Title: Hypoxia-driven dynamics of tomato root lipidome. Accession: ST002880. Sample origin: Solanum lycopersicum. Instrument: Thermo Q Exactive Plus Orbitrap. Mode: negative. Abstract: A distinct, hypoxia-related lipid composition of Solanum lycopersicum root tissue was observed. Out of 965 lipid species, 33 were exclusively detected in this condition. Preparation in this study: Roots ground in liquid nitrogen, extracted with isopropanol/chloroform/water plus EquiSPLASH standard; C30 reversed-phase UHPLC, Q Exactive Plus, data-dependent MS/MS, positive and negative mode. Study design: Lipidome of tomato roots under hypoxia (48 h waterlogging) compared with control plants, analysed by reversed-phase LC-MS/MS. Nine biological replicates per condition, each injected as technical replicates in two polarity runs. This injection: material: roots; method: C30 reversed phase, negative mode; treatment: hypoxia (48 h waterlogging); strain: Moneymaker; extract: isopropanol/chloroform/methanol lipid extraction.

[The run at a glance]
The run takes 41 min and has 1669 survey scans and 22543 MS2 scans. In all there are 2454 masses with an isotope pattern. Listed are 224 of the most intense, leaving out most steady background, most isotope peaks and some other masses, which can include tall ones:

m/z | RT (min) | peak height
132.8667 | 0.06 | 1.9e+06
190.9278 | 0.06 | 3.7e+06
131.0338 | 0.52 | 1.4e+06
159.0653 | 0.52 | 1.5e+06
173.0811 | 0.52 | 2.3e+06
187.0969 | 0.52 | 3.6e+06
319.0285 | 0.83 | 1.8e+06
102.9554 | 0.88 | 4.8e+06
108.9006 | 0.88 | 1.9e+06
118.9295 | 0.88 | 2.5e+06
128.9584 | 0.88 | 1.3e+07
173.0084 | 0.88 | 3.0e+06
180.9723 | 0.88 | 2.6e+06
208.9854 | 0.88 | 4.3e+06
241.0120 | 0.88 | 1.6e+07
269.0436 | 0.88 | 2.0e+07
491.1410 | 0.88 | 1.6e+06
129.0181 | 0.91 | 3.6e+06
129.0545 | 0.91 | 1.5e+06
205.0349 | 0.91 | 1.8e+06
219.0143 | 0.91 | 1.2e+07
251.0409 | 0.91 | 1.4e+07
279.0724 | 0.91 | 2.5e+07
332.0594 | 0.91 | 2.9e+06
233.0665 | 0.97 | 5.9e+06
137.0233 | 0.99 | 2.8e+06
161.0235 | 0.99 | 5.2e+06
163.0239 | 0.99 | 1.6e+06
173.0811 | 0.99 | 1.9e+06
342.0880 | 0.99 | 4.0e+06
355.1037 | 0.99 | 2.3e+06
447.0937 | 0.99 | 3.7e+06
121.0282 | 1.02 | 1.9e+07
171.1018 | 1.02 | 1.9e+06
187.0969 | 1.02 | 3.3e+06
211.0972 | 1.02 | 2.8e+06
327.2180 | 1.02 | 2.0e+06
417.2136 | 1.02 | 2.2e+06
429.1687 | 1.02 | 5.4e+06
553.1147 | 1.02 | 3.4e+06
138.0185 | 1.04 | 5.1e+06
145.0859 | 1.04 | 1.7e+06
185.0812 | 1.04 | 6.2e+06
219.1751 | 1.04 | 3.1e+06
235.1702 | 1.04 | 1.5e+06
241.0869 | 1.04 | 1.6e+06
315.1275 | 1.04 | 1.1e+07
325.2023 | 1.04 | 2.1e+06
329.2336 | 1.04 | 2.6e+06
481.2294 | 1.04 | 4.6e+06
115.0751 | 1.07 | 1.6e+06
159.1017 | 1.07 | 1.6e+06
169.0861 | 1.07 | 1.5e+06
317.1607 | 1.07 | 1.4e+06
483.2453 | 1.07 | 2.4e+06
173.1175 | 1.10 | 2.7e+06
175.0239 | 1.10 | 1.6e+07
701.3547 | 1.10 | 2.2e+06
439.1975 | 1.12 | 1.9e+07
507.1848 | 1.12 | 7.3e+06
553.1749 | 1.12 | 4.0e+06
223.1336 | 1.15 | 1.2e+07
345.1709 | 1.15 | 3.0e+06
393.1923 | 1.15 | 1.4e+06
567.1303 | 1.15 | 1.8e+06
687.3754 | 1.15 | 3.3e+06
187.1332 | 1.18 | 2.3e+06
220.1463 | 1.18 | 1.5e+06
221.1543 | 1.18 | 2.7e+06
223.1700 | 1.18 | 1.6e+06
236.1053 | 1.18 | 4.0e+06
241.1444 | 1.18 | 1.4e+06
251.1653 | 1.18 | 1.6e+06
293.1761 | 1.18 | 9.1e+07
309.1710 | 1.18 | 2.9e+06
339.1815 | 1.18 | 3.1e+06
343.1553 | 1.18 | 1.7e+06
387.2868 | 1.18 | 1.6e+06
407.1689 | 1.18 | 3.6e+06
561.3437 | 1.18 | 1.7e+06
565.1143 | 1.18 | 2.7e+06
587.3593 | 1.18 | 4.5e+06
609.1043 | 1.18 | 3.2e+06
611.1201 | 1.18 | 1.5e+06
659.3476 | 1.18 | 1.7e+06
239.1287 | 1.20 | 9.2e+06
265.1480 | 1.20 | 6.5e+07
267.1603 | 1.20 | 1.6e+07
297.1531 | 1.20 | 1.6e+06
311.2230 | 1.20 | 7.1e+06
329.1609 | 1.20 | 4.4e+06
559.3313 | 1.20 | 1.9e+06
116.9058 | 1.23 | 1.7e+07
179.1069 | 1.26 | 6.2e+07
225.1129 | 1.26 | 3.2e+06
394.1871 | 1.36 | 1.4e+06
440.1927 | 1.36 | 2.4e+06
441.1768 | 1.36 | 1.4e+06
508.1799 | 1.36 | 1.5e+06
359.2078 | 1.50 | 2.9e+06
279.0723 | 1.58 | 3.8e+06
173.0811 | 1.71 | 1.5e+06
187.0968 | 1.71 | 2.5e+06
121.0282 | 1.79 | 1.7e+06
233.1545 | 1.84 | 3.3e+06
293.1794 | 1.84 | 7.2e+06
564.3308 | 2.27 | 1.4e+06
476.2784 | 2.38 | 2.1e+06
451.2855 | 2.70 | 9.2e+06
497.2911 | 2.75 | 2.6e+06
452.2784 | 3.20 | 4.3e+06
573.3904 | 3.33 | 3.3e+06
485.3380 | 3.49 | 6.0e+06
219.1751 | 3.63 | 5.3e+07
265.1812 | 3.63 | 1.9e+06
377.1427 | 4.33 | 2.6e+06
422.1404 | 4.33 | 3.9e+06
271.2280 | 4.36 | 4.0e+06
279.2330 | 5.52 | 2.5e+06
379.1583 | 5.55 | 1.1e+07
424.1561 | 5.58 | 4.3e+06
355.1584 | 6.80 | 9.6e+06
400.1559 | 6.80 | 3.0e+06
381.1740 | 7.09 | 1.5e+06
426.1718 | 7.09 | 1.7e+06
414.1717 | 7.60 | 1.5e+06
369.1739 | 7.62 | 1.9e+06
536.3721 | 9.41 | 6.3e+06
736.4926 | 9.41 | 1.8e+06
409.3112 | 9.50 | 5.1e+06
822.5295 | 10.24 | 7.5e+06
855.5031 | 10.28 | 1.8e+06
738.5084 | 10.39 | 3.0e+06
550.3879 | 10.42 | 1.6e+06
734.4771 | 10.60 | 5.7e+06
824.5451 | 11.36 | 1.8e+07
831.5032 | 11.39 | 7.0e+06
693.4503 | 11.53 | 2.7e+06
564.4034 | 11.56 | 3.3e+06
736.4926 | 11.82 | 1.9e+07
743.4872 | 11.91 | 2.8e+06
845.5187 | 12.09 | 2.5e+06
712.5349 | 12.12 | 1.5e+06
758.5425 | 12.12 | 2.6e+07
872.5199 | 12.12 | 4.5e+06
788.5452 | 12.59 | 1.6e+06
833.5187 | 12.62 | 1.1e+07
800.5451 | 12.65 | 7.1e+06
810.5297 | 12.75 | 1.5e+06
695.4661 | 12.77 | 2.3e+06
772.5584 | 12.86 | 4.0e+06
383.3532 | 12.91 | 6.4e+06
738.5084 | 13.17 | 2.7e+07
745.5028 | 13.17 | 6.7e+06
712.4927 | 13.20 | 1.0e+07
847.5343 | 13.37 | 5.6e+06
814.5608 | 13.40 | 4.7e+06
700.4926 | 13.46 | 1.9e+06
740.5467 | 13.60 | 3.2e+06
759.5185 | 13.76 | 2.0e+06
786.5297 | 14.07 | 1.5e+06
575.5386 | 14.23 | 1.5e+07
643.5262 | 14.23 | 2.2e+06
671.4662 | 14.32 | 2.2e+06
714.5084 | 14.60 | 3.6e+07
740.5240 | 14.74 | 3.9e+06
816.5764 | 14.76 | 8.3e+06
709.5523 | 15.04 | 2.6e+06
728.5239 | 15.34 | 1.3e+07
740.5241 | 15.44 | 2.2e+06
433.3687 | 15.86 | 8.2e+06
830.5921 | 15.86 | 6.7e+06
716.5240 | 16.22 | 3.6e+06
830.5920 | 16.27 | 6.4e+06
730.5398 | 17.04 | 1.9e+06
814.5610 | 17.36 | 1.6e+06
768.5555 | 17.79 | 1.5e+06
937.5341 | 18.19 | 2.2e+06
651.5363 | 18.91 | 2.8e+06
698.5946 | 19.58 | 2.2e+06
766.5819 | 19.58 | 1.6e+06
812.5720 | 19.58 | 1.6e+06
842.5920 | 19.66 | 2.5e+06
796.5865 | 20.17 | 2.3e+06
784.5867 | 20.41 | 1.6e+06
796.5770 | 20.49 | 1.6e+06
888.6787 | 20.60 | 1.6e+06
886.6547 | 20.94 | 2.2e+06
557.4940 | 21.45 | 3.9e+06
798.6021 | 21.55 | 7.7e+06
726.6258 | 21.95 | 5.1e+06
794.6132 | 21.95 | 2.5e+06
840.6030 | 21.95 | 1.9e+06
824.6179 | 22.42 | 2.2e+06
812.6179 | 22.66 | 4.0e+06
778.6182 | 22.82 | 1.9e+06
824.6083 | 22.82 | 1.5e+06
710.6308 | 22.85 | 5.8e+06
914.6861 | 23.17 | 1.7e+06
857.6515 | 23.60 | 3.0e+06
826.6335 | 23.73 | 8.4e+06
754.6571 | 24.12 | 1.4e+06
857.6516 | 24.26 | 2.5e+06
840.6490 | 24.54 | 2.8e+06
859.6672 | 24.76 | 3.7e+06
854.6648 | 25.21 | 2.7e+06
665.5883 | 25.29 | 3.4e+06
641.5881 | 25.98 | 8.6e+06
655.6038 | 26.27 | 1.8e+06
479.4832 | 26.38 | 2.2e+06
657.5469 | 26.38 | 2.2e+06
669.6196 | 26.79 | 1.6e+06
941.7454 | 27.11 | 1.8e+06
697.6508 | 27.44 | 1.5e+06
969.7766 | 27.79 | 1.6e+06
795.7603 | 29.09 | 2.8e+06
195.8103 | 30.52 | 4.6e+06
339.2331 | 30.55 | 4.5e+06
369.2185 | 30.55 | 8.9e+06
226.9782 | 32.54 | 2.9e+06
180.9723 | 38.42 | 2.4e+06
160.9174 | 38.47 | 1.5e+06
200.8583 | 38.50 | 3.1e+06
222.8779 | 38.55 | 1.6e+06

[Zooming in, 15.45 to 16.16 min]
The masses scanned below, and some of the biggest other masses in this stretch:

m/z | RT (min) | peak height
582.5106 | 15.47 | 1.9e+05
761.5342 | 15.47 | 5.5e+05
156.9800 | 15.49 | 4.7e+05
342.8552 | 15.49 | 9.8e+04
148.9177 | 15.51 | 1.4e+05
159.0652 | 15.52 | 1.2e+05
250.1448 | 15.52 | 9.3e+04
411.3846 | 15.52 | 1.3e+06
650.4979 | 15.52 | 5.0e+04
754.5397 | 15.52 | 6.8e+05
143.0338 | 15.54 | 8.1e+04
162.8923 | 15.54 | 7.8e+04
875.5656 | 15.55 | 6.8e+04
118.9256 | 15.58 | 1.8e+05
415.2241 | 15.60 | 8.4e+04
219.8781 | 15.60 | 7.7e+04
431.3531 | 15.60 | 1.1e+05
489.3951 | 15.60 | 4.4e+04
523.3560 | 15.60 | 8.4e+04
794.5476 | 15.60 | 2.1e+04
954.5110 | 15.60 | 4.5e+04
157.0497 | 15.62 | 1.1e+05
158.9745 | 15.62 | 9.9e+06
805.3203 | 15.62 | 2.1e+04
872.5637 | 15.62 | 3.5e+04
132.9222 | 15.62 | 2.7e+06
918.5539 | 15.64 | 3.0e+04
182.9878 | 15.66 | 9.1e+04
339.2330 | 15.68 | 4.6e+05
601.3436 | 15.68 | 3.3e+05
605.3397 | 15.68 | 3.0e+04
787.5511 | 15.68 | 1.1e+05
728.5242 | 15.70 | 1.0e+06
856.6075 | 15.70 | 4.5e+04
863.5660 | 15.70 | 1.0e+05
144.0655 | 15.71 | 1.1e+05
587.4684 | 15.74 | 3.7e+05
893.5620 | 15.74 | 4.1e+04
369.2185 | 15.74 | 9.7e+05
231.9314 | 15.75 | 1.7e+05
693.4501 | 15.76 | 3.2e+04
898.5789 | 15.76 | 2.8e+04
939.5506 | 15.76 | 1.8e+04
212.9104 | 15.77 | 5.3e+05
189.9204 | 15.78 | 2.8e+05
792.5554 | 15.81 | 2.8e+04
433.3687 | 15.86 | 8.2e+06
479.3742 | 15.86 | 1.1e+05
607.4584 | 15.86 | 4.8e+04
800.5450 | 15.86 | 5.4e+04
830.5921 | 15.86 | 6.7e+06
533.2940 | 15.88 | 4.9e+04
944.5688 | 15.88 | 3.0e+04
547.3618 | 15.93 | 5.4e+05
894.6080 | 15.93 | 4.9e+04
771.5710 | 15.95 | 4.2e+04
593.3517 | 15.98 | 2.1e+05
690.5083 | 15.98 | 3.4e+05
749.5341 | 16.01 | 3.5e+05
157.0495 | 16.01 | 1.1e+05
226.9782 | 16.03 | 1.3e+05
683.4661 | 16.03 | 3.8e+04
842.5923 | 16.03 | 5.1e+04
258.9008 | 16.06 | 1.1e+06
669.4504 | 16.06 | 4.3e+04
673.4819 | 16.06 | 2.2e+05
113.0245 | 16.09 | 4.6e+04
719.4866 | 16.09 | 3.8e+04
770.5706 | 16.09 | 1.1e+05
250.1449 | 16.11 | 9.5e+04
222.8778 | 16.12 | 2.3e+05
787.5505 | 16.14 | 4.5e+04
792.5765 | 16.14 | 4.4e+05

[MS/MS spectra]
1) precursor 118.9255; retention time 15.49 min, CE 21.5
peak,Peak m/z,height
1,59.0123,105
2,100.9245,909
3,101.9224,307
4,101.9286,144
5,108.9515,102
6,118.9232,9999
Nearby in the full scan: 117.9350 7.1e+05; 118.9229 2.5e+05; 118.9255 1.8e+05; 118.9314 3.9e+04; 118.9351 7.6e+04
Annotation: Reads as inorganic or metal-containing ion. The spectrum may be mixed.

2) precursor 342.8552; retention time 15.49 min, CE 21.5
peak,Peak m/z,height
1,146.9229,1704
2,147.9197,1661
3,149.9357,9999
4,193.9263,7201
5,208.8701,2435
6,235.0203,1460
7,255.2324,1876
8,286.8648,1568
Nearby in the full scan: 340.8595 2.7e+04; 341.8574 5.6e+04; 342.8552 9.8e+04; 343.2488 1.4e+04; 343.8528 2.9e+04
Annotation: Reads as inorganic or metal-containing ion.

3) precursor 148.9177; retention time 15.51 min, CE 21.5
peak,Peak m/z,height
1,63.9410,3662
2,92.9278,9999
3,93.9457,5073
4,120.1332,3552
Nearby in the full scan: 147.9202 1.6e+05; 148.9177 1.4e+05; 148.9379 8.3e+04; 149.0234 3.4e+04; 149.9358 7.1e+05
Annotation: Reads as inorganic or metal-containing ion.

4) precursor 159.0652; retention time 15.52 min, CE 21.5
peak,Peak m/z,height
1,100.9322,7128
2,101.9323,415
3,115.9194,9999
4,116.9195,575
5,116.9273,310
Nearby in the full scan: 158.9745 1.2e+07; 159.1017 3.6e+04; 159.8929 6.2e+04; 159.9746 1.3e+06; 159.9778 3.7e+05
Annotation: Reads as inorganic or metal-containing ion. The spectrum may be mixed.

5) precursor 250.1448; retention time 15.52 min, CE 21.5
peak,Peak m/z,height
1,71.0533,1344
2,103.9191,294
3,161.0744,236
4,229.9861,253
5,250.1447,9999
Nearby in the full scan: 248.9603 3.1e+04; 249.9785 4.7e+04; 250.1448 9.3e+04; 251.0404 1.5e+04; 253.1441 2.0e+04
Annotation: Reads as inorganic or metal-containing ion. A better scan would help confirm this.

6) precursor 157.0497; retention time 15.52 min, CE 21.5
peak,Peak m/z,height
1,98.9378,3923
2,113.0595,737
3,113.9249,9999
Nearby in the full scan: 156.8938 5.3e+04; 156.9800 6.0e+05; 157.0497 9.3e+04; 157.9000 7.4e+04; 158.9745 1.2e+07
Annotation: Reads as inorganic or metal-containing ion. The spectrum may be mixed.

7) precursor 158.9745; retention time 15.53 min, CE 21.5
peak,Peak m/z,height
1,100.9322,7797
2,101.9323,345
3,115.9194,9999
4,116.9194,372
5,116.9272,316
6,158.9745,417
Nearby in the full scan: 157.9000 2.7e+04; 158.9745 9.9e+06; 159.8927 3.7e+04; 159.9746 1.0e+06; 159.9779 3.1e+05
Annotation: Reads as inorganic or metal-containing ion.

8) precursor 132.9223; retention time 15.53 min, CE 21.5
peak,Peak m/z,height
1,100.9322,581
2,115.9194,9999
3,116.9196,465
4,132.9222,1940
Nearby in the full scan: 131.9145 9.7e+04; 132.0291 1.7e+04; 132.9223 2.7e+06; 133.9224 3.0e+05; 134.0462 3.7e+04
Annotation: Reads as inorganic or metal-containing ion. A better scan would help confirm this.

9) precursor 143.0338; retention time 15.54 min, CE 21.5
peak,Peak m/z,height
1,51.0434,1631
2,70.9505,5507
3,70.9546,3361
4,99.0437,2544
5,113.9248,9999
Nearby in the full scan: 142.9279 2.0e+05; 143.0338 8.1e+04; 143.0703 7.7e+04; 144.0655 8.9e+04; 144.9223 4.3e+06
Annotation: Reads as inorganic or metal-containing ion. A better scan would help confirm this. The spectrum may be mixed.

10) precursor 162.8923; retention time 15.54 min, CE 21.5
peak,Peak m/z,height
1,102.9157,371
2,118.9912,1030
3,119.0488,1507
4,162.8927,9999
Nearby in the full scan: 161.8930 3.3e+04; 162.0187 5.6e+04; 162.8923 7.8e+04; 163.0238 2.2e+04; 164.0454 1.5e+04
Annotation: Reads as inorganic or metal-containing ion. A better scan would help confirm this.

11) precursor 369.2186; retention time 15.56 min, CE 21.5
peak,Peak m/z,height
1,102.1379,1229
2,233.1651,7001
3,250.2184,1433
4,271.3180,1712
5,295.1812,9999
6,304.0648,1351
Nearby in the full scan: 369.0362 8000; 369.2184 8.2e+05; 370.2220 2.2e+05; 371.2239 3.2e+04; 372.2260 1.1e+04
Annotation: Tentative composition C22H29N2O3-.
Fragment ions: 295.1812 = C19H23N2O- (C3H6O2 lost); 233.1651 = C14H21N2O- (C8H8O2 lost)

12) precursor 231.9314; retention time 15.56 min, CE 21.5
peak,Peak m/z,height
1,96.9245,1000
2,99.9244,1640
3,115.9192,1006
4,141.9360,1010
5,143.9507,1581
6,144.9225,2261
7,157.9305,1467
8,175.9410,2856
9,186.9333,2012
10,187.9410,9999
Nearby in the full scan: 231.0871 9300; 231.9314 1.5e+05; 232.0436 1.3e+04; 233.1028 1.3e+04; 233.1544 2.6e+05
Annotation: Reads as inorganic or metal-containing ion.

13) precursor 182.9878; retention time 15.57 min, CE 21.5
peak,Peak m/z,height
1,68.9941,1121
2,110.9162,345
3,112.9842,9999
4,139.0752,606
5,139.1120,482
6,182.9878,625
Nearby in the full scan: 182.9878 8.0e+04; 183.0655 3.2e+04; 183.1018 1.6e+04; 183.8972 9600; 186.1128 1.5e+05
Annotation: Reads as inorganic or metal-containing ion. A better scan would help confirm this.

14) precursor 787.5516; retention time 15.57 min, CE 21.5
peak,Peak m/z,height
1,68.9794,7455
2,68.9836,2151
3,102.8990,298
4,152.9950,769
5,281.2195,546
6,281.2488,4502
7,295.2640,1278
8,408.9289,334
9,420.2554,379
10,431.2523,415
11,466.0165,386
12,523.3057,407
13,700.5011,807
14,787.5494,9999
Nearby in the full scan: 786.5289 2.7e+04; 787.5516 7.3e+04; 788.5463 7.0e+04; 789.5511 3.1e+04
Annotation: The fragments point to phosphatidylglycerol (or its isomer BMP): PG 18:1_19:1, C43H81O10P, [M-H]-.
Fragment ions: 787.5494 = C43H80O10P- precursor; 295.2640 = C19H35O2-; 281.2488 = C18H33O2-; 152.9950 = C3H6O5P-

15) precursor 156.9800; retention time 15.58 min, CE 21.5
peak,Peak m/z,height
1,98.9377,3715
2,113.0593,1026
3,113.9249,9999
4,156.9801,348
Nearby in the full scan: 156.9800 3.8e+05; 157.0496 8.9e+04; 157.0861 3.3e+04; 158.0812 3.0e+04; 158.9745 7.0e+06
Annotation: Reads as inorganic or metal-containing ion.

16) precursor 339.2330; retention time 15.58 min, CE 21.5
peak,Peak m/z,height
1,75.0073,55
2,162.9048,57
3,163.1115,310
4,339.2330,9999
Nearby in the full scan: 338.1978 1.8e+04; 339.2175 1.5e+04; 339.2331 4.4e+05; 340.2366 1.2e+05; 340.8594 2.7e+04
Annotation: Tentative composition C23H31O2-.

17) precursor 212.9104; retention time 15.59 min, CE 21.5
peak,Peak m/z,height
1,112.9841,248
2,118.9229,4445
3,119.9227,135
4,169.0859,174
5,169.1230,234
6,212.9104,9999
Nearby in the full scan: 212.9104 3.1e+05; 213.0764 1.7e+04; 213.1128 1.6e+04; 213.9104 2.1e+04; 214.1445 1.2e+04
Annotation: Reads as inorganic or metal-containing ion.

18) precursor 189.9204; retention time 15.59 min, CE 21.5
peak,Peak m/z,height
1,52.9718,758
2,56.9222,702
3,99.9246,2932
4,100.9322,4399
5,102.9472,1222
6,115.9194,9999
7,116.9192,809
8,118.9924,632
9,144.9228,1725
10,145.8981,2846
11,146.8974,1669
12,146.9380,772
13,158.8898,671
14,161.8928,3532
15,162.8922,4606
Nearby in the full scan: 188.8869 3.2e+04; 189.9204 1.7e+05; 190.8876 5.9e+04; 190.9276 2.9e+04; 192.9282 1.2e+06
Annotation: Reads as inorganic or metal-containing ion.

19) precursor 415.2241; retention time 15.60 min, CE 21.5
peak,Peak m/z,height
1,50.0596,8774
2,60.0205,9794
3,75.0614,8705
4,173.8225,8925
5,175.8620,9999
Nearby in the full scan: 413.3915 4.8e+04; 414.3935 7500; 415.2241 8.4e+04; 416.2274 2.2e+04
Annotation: Tentative composition C23H31N2O5-. This ion alone may not settle the call. Much of the strong signal is not assigned to this ion.

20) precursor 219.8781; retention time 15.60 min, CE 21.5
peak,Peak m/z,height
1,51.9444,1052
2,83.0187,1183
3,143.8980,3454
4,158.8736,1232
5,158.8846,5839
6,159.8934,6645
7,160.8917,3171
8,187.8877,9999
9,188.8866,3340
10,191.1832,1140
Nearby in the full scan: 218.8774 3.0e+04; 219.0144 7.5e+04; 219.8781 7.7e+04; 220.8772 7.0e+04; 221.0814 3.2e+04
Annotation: Reads as inorganic or metal-containing ion.

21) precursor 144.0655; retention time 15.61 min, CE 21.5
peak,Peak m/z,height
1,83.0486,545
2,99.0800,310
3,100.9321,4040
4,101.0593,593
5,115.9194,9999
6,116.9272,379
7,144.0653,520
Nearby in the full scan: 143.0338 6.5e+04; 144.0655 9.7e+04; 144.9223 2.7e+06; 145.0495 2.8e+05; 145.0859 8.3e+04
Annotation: Reads as inorganic or metal-containing ion.

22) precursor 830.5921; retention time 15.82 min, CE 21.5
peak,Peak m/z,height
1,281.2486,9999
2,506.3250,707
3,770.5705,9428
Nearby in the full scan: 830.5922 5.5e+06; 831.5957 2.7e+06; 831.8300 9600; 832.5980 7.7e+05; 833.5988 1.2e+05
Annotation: C45H85NO10P-; most likely C44H84NO8P as [M+HCOO]-. No structure assigned. Class: Glycerophospholipids.
Fragment ions: 770.5705 = C43H81NO8P- (C2H4O2 lost); 506.3250 = C25H49NO7P-; 281.2486 = C18H33O2-

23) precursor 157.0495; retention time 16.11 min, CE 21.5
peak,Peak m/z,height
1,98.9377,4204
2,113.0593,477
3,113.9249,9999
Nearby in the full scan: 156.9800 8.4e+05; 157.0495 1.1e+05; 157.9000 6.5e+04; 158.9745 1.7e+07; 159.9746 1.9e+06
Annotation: Reads as inorganic or metal-containing ion. The spectrum may be mixed.

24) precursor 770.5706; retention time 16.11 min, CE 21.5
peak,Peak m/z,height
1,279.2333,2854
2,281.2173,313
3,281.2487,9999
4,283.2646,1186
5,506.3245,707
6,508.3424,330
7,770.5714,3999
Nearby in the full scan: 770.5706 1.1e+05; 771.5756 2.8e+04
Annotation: C43H81NO8P-; most likely C43H82NO8P as [M-H]-. No structure assigned. Class: Glycerophospholipids.
Fragment ions: 770.5714 = C43H81NO8P- precursor; 506.3245 = C25H49NO7P-; 283.2646 = C18H35O2-; 281.2487 = C18H33O2-; 279.2333 = C18H31O2-
Possible structures for C43H82NO8P [M-H]- (probability): PE-NMe2(18:1(11Z)/18:1(9Z)), CCCCCCC=CCCCCCCCCCC(=O)OCC(COP(=O)(O)OCCN(C)C)OC(=O)CCCCCCCC=CCCCCCCCC: 14%; other: 86%

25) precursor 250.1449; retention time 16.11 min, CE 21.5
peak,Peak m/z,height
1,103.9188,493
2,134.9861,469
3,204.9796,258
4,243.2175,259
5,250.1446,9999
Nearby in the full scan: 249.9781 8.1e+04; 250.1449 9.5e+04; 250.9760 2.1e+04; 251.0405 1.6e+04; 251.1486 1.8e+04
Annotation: Reads as inorganic or metal-containing ion. A better scan would help confirm this.

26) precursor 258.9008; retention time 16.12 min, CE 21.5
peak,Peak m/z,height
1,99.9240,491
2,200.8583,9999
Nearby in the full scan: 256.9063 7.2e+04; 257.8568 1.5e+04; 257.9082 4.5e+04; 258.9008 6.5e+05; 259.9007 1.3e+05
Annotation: Reads as inorganic or metal-containing ion. A better scan would help confirm this.

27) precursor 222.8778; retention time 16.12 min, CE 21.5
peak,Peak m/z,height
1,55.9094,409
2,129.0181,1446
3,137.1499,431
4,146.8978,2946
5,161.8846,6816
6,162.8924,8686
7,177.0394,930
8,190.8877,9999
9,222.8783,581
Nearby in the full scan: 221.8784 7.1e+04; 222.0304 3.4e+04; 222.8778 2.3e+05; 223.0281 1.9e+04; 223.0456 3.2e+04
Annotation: Reads as inorganic or metal-containing ion.

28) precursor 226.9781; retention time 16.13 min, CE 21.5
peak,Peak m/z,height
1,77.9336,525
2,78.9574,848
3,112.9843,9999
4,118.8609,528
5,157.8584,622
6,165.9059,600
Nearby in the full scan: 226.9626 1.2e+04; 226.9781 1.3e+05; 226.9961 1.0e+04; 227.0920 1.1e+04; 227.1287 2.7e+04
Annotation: Reads as inorganic or metal-containing ion.

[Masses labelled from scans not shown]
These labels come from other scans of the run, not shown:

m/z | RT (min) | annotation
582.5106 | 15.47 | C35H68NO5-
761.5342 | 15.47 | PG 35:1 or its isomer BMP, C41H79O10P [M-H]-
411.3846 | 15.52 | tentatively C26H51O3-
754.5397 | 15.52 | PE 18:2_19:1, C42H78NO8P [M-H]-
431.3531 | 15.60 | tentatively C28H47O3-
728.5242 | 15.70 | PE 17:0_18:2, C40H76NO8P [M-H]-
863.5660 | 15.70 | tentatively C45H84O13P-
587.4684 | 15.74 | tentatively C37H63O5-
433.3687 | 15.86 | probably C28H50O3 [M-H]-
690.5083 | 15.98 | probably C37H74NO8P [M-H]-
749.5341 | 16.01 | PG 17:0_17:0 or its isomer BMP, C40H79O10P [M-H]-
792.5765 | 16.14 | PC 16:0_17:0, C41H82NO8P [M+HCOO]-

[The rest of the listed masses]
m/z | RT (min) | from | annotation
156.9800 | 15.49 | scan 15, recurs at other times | probably an inorganic or metal-containing ion (perhaps background, or a peak's tail)
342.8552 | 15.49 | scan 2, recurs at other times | probably an inorganic or metal-containing ion (perhaps background, or a peak's tail)
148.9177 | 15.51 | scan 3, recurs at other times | probably an inorganic or metal-containing ion (perhaps background, or a peak's tail)
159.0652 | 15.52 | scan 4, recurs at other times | probably an inorganic or metal-containing ion (perhaps background, or a peak's tail)
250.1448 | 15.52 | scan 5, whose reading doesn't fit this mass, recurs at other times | no label (perhaps background, or a peak's tail)
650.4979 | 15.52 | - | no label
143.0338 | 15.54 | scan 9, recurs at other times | probably an inorganic or metal-containing ion (perhaps background, or a peak's tail)
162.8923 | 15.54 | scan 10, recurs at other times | probably an inorganic or metal-containing ion (perhaps background, or a peak's tail)
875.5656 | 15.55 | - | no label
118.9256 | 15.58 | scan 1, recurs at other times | probably an inorganic or metal-containing ion (perhaps background, or a peak's tail)
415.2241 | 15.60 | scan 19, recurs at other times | tentatively C23H31N2O5- (the spectrum may be mixed) (perhaps background, or a peak's tail)
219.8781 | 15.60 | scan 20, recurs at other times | probably an inorganic or metal-containing ion (perhaps background, or a peak's tail)
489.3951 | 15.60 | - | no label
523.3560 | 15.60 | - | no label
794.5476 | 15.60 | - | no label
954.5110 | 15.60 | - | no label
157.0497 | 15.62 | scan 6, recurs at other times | probably an inorganic or metal-containing ion (perhaps background, or a peak's tail)
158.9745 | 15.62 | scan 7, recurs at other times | probably an inorganic or metal-containing ion (perhaps background, or a peak's tail)
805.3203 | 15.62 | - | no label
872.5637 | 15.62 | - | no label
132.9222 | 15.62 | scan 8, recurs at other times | probably an inorganic or metal-containing ion (perhaps background, or a peak's tail)
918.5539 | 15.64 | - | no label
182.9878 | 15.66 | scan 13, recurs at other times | probably an inorganic or metal-containing ion (perhaps background, or a peak's tail)
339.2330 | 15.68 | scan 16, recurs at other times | tentatively C23H31O2- (perhaps background, or a peak's tail)
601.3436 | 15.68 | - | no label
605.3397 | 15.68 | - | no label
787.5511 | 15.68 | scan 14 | PG 18:1_19:1 or its isomer BMP, C43H81O10P [M-H]-
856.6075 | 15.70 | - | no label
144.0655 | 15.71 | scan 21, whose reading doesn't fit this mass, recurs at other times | no label (perhaps background, or a peak's tail)
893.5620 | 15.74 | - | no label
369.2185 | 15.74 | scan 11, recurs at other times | tentatively C22H29N2O3- (perhaps background, or a peak's tail)
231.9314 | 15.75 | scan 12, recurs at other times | probably an inorganic or metal-containing ion (perhaps background, or a peak's tail)
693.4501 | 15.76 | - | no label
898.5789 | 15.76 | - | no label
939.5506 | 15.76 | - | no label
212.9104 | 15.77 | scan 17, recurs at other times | probably an inorganic or metal-containing ion (perhaps background, or a peak's tail)
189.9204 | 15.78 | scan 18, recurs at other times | probably an inorganic or metal-containing ion (perhaps background, or a peak's tail)
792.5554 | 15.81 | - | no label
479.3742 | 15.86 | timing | probably [M+HCOO]- of the molecule that gives 433.3687 (C28H50O3)
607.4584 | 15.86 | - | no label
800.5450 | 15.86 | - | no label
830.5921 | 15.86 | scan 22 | probably C44H84NO8P [M+HCOO]-
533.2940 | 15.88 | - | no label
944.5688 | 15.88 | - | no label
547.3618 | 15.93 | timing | probably [M+CF3COO]- of the molecule that gives 433.3687 (C28H50O3)
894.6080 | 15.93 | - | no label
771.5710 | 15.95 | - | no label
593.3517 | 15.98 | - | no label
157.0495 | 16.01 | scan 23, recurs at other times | probably an inorganic or metal-containing ion (perhaps background, or a peak's tail)
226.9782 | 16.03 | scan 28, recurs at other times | probably an inorganic or metal-containing ion (perhaps background, or a peak's tail)
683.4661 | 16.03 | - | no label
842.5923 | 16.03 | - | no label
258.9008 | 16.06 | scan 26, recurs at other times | probably an inorganic or metal-containing ion (perhaps background, or a peak's tail)
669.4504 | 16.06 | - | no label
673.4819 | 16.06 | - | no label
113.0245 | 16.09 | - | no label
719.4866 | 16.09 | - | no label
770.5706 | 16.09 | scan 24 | probably C43H82NO8P [M-H]-
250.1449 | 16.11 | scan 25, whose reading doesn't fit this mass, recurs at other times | no label (perhaps background, or a peak's tail)
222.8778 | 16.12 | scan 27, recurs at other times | probably an inorganic or metal-containing ion (perhaps background, or a peak's tail)
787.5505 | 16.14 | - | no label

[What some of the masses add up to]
- At 15.86 min, 3 masses probably come from one molecule, C28H50O3: 433.3687 [M-H]-, 479.3742 [M+HCOO]- and 547.3618 [M+CF3COO]-.